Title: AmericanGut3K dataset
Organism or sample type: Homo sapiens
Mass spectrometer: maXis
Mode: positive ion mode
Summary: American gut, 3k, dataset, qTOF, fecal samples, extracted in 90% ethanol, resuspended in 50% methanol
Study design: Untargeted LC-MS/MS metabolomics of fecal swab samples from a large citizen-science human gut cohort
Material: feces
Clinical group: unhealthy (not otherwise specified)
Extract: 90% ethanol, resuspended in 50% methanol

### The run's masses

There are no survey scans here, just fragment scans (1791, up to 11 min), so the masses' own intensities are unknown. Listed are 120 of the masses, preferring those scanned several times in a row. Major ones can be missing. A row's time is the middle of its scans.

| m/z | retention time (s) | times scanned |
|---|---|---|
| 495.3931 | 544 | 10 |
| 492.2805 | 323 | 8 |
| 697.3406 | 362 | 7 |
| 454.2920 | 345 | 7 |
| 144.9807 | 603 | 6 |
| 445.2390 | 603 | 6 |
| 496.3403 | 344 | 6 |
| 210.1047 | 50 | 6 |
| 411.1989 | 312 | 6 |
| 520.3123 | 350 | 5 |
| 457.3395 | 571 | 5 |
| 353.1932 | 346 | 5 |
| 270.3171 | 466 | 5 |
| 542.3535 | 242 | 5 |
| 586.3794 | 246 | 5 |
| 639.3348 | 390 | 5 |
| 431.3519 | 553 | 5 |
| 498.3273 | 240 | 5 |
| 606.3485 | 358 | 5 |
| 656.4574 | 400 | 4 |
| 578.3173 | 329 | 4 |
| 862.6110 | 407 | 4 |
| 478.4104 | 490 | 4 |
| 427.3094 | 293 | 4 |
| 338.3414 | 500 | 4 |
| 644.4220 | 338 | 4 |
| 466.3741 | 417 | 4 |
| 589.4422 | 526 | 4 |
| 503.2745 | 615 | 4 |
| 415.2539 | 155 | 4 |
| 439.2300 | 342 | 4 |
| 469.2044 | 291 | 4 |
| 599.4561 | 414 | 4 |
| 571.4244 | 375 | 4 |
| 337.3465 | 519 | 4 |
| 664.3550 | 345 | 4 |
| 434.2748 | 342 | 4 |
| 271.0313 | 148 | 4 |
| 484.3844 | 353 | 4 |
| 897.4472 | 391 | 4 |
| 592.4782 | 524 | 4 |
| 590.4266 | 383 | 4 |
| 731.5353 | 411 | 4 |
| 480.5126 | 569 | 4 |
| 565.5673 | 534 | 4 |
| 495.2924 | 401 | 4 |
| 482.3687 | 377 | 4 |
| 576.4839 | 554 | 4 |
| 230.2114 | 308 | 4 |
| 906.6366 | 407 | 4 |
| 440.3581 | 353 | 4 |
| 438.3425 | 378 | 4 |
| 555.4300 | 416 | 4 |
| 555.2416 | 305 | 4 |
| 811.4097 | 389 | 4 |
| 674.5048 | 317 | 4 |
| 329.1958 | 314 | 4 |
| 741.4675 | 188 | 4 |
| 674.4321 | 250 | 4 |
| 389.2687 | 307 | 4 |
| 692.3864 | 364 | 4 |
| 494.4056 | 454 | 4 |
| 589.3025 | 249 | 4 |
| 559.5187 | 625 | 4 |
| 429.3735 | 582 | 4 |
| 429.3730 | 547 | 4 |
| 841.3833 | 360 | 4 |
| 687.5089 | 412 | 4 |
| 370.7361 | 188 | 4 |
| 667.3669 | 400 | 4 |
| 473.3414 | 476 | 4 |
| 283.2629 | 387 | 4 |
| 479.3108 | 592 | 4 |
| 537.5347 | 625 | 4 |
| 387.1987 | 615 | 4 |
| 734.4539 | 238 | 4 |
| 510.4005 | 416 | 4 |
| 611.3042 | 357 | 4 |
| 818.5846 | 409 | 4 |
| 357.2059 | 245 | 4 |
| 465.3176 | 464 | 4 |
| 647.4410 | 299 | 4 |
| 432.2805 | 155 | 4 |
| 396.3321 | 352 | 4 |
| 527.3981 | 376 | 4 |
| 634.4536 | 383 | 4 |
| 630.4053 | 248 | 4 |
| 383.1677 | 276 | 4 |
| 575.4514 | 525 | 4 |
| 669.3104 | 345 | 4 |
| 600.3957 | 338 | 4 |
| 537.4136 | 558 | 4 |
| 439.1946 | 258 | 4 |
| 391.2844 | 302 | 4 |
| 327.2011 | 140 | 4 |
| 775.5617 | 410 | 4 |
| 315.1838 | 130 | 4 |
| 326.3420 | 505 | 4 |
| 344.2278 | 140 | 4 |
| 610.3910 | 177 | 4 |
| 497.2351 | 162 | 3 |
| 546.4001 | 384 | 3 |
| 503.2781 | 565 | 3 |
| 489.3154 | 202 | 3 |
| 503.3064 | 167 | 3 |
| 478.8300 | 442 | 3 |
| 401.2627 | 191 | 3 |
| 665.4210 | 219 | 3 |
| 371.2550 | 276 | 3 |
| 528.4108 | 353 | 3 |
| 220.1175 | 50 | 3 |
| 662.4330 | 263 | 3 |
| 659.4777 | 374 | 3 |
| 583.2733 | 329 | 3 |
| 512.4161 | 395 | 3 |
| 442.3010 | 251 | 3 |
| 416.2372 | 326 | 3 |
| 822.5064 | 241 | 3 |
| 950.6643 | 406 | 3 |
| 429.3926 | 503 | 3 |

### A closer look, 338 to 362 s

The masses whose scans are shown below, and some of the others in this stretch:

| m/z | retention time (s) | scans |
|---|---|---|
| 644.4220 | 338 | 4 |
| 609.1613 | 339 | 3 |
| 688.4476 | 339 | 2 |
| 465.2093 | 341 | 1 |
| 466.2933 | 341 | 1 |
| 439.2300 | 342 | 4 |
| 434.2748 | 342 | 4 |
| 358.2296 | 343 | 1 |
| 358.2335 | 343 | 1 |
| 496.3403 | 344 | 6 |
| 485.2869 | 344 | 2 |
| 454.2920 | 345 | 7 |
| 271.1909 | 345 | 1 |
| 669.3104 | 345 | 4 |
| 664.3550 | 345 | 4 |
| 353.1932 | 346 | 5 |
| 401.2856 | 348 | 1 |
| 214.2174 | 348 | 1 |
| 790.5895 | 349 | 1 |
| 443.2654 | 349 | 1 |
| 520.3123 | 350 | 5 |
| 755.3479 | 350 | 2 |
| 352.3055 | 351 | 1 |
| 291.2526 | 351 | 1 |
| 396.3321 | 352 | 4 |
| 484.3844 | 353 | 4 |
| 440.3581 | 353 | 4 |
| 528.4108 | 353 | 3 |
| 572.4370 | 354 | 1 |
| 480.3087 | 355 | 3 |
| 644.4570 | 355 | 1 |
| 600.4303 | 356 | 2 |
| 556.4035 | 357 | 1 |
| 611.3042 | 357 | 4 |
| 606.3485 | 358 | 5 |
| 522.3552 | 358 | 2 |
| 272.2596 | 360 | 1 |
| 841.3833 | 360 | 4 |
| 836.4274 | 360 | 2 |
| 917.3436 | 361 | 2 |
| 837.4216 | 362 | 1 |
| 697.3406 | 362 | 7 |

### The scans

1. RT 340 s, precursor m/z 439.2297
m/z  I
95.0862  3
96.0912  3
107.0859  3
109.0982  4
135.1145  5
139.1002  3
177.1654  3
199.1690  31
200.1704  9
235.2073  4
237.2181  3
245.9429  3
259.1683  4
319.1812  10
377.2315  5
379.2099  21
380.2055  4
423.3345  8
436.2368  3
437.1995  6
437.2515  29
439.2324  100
The ion is C21H36NaO8+. A better scan would help confirm this.

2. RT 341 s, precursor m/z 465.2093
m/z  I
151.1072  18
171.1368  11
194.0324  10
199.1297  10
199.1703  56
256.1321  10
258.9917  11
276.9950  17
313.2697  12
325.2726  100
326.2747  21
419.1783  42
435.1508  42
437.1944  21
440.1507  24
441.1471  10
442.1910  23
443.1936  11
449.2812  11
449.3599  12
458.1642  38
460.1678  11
Small ions: 151.1072 C5H15N2O3+.

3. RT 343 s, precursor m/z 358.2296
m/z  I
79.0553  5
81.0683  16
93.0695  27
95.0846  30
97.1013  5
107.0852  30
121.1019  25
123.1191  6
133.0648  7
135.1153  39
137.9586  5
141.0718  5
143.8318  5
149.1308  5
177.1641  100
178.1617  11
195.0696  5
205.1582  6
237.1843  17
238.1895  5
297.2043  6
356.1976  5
Small ions: 121.1019 C9H13+, 107.0852 C8H11+, 95.0846 C7H11+, 93.0695 C7H9+.

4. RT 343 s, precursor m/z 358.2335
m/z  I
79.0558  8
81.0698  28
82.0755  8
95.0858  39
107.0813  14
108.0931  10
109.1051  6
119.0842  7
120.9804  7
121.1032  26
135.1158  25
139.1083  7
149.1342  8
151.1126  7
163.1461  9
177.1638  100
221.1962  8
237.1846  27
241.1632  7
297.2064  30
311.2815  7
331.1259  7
Small ions: 135.1158 C10H15+, 95.0858 C7H11+, 81.0698 C6H9+. Formula candidates: C17H32N3O5+, score 0.19.

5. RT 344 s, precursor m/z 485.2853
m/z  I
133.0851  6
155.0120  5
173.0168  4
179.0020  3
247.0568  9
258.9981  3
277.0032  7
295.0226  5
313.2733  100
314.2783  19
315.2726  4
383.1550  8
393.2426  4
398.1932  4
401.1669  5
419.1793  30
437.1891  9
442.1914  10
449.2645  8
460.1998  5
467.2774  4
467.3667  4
Probably LPG 16:0, C22H45O9P, as [M+H]+.
Peaks: 133.0851: C6H13O3+ | 247.0568: C6H16O8P+ | 313.2733: C19H37O3+ loss of C3H9O6P | 449.2645: C22H42O7P+ loss of 2 H2O | 467.2774: C22H44O8P+ loss of H2O

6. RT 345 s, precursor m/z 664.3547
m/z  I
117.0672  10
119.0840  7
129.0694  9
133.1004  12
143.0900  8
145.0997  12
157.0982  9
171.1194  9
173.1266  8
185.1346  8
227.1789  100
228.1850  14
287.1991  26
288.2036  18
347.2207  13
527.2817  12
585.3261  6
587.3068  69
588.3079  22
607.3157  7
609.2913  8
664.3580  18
Best ion formula, uncertain: C31H54NO14+. Another ion of the same compound would help confirm this.
Peaks: 129.0694: C10H9+ | 133.1004: C10H13+ | 227.1789: C17H23+ | 287.1991: C19H27O2+ | 347.2207: C21H31O4+ | 527.2817: C27H43O10+ loss of C4H11NO4 | 585.3261: C30H49O11+ loss of CH5NO3 | 587.3068: C29H47O12+ loss of C2H7NO2 | 664.3580: precursor

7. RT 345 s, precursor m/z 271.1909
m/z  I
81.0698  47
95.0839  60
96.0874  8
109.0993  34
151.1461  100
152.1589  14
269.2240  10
The ion is C15H27O4+. A better scan would help confirm this. Much of the strong signal is not assigned to this ion.

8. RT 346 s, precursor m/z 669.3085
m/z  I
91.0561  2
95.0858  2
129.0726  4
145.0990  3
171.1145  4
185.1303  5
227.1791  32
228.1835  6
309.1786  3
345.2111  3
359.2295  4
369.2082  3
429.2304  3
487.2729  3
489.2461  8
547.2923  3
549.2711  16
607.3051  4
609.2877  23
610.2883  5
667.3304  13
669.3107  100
Best ion formula, uncertain: C31H50NaO14+.
Peaks: 95.0858: C7H11+ | 227.1791: C17H23+ | 429.2304: C18H37O11+ | 487.2729: C21H43O12+ loss of C10H7NaO2 | 489.2461: C25H38NaO8+ loss of C6H12O6 | 549.2711: C29H41O10+ | 607.3051: C30H48NaO11+ loss of CH2O3 | 609.2877: C29H46NaO12+ loss of C2H4O2 | 669.3107: precursor

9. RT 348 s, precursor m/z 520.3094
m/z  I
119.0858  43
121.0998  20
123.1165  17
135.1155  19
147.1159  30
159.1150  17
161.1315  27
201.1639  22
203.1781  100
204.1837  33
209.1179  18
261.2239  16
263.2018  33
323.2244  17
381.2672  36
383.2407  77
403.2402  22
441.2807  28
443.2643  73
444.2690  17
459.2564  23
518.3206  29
Best ion formula, uncertain: C25H46NO10+. A better scan would help confirm this.
Peaks: 119.0858: C9H11+ | 123.1165: C9H15+ | 135.1155: C10H15+ | 147.1159: C11H15+ | 161.1315: C12H17+ | 201.1639: C15H21+ | 203.1781: C15H23+ | 209.1179: C12H17O3+ | 323.2244: C22H29NO+• | 383.2407: C21H35O6+ loss of C4H11NO4 | 443.2643: C23H39O8+ loss of C2H7NO2 | 459.2564: C23H39O9+ loss of C2H7NO

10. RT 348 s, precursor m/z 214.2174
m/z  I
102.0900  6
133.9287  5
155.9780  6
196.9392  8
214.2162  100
Best ion formula, uncertain: C13H28NO+. A better scan would help confirm this.

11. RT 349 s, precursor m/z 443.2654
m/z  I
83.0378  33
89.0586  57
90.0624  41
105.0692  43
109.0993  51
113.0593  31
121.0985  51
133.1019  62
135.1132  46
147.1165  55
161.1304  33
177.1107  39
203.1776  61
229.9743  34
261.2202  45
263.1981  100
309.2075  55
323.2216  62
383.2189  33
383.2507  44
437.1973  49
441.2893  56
Small ions: 147.1165 C11H15+, 133.1019 C10H13+, 105.0692 C8H9+, 89.0586 C4H9O2+. Commonly read as 89.0586 (polyethylene glycol unit), though other structures fit.

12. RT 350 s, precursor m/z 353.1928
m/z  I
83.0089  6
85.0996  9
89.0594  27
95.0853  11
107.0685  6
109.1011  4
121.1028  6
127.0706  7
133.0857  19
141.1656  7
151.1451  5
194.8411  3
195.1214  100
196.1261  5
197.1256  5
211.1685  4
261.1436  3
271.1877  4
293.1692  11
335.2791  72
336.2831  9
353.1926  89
Best ion formula, uncertain: C17H30NaO6+. A better scan would help confirm this.
Peaks: 89.0594: C4H9O2+ | 95.0853: C7H11+ | 109.1011: C8H13+ | 133.0857: C6H13O3+ | 195.1214: C8H19O5+ loss of C9H11NaO | 211.1685: C13H23O2+ loss of C4H7NaO4 | 271.1877: C13H28NaO4+ loss of C4H2O2 | 353.1926: precursor

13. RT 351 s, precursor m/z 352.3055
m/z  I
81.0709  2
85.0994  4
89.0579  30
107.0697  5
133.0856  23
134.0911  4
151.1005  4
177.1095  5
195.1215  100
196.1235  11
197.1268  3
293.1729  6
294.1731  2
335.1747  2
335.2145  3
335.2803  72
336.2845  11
Best ion formula, uncertain: C18H42NO5+. A better scan would help confirm this.
Candidates for C18H38O5 [M+NH4]+, with the chance of each: 2-[2-[2-(2-decoxyethoxy)ethoxy]ethoxy]ethanol, CCCCCCCCCCOCCOCCOCCOCCO, p=0.27 | none of these, p=0.73
Peaks: 107.0697: C4H11O3+ | 195.1215: C8H19O5+ loss of C10H23N | 335.2803: C18H39O5+ loss of NH3

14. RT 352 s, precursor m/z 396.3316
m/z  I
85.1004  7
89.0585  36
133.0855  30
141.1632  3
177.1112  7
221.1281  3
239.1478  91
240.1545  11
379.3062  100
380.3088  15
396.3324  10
Tentatively 2-[2-[2-[2-(2-decoxyethoxy)ethoxy]ethoxy]ethoxy]ethanol, CCCCCCCCCCOCCOCCOCCOCCOCCO or a related isomer (C20H42O6, [M+NH4]+). Class: Organooxygen compounds.
Peaks: 85.1004: C6H13+ | 133.0855: C6H13O3+ | 239.1478: C10H23O6+ loss of C10H23N | 379.3062: C20H43O6+ loss of NH3 | 396.3324: precursor

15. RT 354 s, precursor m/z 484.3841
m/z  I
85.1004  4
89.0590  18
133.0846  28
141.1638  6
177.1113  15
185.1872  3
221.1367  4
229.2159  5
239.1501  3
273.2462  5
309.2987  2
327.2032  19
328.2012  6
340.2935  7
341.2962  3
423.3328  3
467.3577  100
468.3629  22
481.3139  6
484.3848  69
Tentatively CCCCCCCCCCOCCOCCOCCOCCOCCOCCOCCO or a related isomer (C24H50O8, [M+NH4]+). Class: Organooxygen compounds.
Peaks: 89.0590: C4H9O2+ | 133.0846: C6H13O3+ | 141.1638: C10H21+ | 229.2159: C14H29O2+ | 467.3577: C24H51O8+ loss of NH3 | 484.3848: precursor

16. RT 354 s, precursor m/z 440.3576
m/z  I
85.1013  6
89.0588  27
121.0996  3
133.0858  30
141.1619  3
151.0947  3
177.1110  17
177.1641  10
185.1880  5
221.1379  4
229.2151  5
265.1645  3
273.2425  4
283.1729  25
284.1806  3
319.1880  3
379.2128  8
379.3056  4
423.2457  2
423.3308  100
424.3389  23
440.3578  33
Tentatively CCCCCCCCCCOCCOCCOCCOCCOCCOCCO or a related isomer (C22H46O7, [M+NH4]+). Class: Organooxygen compounds.
Peaks: 85.1013: C6H13+ | 89.0588: C4H9O2+ | 133.0858: C6H13O3+ | 177.1641: C13H21+ | 229.2151: C14H29O2+ | 283.1729: C12H27O7+ loss of C10H23N | 423.3308: C22H47O7+ loss of NH3 | 440.3578: precursor

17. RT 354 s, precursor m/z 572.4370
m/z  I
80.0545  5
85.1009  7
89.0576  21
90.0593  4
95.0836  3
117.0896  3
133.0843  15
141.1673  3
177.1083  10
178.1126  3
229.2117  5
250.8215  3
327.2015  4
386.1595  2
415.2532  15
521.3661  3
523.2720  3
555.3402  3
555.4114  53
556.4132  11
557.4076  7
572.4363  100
C28H62NO10+; most likely C28H58O10 as [M+NH4]+. No structure assigned.
Candidates for C28H58O10 [M+NH4]+, with the chance of each: CCCCCCCCCCOCCOCCOCCOCCOCCOCCOCCOCCOCCO, p=0.38 | none of these, p=0.62
Peaks: 85.1009: C6H13+ | 327.2015: C14H31O8+ | 415.2532: C18H39O10+ loss of C10H23N | 555.4114: C28H59O10+ loss of NH3 | 572.4363: precursor

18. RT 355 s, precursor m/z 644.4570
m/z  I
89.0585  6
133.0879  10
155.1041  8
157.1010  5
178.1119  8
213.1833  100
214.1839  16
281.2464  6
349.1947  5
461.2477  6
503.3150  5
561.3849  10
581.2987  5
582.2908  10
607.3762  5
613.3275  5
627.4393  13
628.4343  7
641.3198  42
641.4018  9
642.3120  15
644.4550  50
C31H66NO12+; most likely C31H62O12 as [M+NH4]+. No structure assigned. A better scan would help confirm this.
Candidates for C31H62O12 [M+NH4]+, with the chance of each: CCCCCCCCCCC(=O)OCCOCCOCCOCCOCCOCCOCCOCCOCCOCCO (in silico), p=0.17 | none of these, p=0.83
Peaks: 89.0585: C4H9O2+ | 157.1010: C12H13+ | 213.1833: C13H25O2+ | 281.2464: C18H33O2+ | 644.4550: precursor

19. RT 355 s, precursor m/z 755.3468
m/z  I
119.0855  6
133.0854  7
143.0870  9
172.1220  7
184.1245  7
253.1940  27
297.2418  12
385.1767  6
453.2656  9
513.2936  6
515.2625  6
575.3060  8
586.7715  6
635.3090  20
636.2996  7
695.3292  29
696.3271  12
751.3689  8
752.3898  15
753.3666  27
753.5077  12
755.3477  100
Best ion formula, uncertain: C35H56NaO16+. The call may need more than this one scan.
Peaks: 119.0855: C9H11+ | 133.0854: C6H13O3+ | 184.1245: C14H16+• | 253.1940: C19H25+ | 297.2418: C18H33O3+ | 453.2656: C21H41O10+ | 515.2625: C27H40NaO8+ | 635.3090: C33H47O12+ | 636.2996: C29H48O15+• | 695.3292: C35H51O14+ | 696.3271: C33H53NaO14+• | 755.3477: precursor

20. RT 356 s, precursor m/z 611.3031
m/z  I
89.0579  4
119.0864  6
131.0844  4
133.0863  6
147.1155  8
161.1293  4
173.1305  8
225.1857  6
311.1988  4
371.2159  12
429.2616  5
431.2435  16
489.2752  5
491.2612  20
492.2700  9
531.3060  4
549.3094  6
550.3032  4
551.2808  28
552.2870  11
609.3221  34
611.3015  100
Best ion formula, uncertain: C29H48NaO12+. A better scan would help confirm this.
Peaks: 131.0844: C10H11+ | 133.0863: C6H13O3+ | 147.1155: C11H15+ | 225.1857: C14H25O2+ | 551.2808: C27H44NaO10+ loss of C2H4O2 | 611.3015: precursor

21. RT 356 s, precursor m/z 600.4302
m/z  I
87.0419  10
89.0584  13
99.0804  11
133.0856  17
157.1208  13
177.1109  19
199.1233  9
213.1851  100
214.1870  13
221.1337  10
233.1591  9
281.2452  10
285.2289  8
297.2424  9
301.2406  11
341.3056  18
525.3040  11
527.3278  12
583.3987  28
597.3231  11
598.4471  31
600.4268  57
The ion is C29H62NO11+. A better scan would help confirm this.

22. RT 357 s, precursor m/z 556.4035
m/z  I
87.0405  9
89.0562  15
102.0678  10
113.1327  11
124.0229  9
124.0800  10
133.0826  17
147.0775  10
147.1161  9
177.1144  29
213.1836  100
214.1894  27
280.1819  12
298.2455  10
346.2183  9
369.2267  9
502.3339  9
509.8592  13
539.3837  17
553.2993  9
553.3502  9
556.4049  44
The ion is C27H58NO10+. A better scan would help confirm this.
Peaks: 113.1327: C8H17+ | 147.1161: C11H15+ | 213.1836: C13H25O2+ | 280.1819: C20H24O+• | 556.4049: precursor

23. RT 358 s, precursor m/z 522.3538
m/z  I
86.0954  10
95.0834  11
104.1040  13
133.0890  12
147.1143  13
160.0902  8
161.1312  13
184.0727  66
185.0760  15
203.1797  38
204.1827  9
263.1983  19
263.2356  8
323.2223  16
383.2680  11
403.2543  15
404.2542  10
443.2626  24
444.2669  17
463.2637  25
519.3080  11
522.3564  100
The ion is C26H53NO7P+. Class: Glycerophospholipids. A better scan would help confirm this.
Peaks: 86.0954: C5H12N+ | 133.0890: C9H11N+• | 161.1312: C12H17+ | 184.0727: C5H15NO4P+ | 203.1797: C15H23+ | 263.1983: C17H27O2+ | 263.2356: C18H31O+ | 404.2542: C20H39NO5P+ loss of C6H14O2 | 522.3564: precursor

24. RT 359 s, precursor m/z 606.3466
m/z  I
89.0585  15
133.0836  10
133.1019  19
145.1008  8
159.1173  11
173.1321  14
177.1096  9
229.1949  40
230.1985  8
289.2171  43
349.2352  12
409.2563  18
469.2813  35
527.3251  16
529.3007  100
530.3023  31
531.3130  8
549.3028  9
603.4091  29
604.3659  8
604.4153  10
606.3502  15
Best ion formula, uncertain: C29H52NO12+. A better scan would help confirm this.
Peaks: 89.0585: C4H9O2+ | 133.1019: C10H13+ | 145.1008: C11H13+ | 159.1173: C12H15+ | 173.1321: C13H17+ | 229.1949: C17H25+ | 289.2171: C19H29O2+ | 349.2352: C21H33O4+ | 409.2563: C23H37O6+ loss of C6H15NO6 | 529.3007: C27H45O10+ loss of C2H7NO2 | 531.3130: C27H47O10+ loss of C2H5NO2 | 606.3502: precursor

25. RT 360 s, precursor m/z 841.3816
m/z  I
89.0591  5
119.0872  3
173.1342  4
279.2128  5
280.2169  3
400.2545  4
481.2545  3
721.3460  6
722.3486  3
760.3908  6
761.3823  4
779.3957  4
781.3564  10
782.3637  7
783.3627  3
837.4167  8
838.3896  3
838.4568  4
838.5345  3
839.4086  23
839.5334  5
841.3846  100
Best ion formula, uncertain: C41H54N8NaO10+. A better scan would help confirm this.
Peaks: 279.2128: C10H27N6O3+ | 781.3564: C40H50N6NaO9+ loss of CH4N2O | 782.3637: C40H51N6NaO9+• | 783.3627: C40H52N6NaO9+ loss of CH2N2O | 841.3846: precursor

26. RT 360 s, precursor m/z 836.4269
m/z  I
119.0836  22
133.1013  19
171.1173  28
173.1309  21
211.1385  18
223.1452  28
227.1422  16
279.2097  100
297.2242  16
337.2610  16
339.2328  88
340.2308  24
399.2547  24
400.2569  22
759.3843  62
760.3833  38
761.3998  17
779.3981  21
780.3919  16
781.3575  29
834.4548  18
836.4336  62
Small ions: 171.1173 C13H15+, 133.1013 C10H13+.

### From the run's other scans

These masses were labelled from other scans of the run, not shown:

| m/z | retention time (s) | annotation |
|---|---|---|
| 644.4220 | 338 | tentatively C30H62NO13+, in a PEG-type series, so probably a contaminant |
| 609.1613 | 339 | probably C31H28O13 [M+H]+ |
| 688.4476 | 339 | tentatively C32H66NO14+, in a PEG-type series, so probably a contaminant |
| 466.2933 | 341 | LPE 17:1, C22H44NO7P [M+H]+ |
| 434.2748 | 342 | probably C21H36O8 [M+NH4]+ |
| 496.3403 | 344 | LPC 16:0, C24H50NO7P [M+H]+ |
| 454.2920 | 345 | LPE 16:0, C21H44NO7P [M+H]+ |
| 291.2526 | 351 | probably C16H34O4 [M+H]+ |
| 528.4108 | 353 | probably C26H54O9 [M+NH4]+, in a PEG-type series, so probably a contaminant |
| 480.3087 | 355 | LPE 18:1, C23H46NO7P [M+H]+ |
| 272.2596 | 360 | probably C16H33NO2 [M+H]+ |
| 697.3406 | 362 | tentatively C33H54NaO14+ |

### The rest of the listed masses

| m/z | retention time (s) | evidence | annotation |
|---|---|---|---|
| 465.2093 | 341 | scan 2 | unknown |
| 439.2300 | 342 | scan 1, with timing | probably [M+Na]+ of the molecule that gives 434.2748 (C21H36O8) |
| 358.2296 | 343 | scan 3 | unknown |
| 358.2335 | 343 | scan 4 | unknown |
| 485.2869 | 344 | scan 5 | likely LPG 16:0, C22H45O9P [M+H]+ |
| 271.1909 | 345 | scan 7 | probably C15H27O4+ (the spectrum may be mixed) |
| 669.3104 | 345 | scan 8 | tentatively C31H50NaO14+ |
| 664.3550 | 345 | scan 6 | tentatively C31H54NO14+ |
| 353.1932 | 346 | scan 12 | tentatively C17H30NaO6+ |
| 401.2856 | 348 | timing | probably [M+Na]+ of the molecule that gives 396.3321 (C20H42O6), usually a lab contaminant |
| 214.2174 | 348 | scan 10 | tentatively C13H28NO+ |
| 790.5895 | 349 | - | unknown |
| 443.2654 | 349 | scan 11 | unknown |
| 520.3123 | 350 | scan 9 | tentatively C25H46NO10+ |
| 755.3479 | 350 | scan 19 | tentatively C35H56NaO16+ |
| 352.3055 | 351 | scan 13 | tentatively C18H42NO5+, in a PEG-type series, so probably a contaminant |
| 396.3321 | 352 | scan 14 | tentatively 2-[2-[2-[2-(2-decoxyethoxy)ethoxy]ethoxy]ethoxy]ethanol or an isomer, C20H42O6 [M+NH4]+, usually a lab contaminant |
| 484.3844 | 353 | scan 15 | tentatively CCCCCCCCCCOCCOCCOCCOCCOCCOCCOCCO or an isomer, C24H50O8 [M+NH4]+, usually a lab contaminant |
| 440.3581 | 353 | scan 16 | tentatively CCCCCCCCCCOCCOCCOCCOCCOCCOCCO or an isomer, C22H46O7 [M+NH4]+, usually a lab contaminant |
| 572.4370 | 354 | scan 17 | probably C28H58O10 [M+NH4]+, in a PEG-type series, so probably a contaminant |
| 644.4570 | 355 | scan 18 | probably C31H62O12 [M+NH4]+ |
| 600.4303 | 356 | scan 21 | probably C29H62NO11+ |
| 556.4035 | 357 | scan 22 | probably C27H58NO10+ |
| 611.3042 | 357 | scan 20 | tentatively C29H48NaO12+ |
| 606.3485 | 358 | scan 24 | tentatively C29H52NO12+ |
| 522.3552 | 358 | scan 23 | probably C26H53NO7P+ |
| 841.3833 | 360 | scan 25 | tentatively C41H54N8NaO10+ |
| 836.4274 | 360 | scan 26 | unknown |
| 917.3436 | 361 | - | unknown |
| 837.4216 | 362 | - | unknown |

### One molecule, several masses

- At 342 s, 2 masses probably come from one molecule, C21H36O8: 434.2748 [M+NH4]+ and 439.2300 [M+Na]+.
- At 352 s, 2 masses probably come from one molecule, tentatively 2-[2-[2-[2-(2-decoxyethoxy)ethoxy]ethoxy]ethoxy]ethanol or an isomer (C20H42O6), usually a lab contaminant: 396.3321 [M+NH4]+ and 401.2856 [M+Na]+.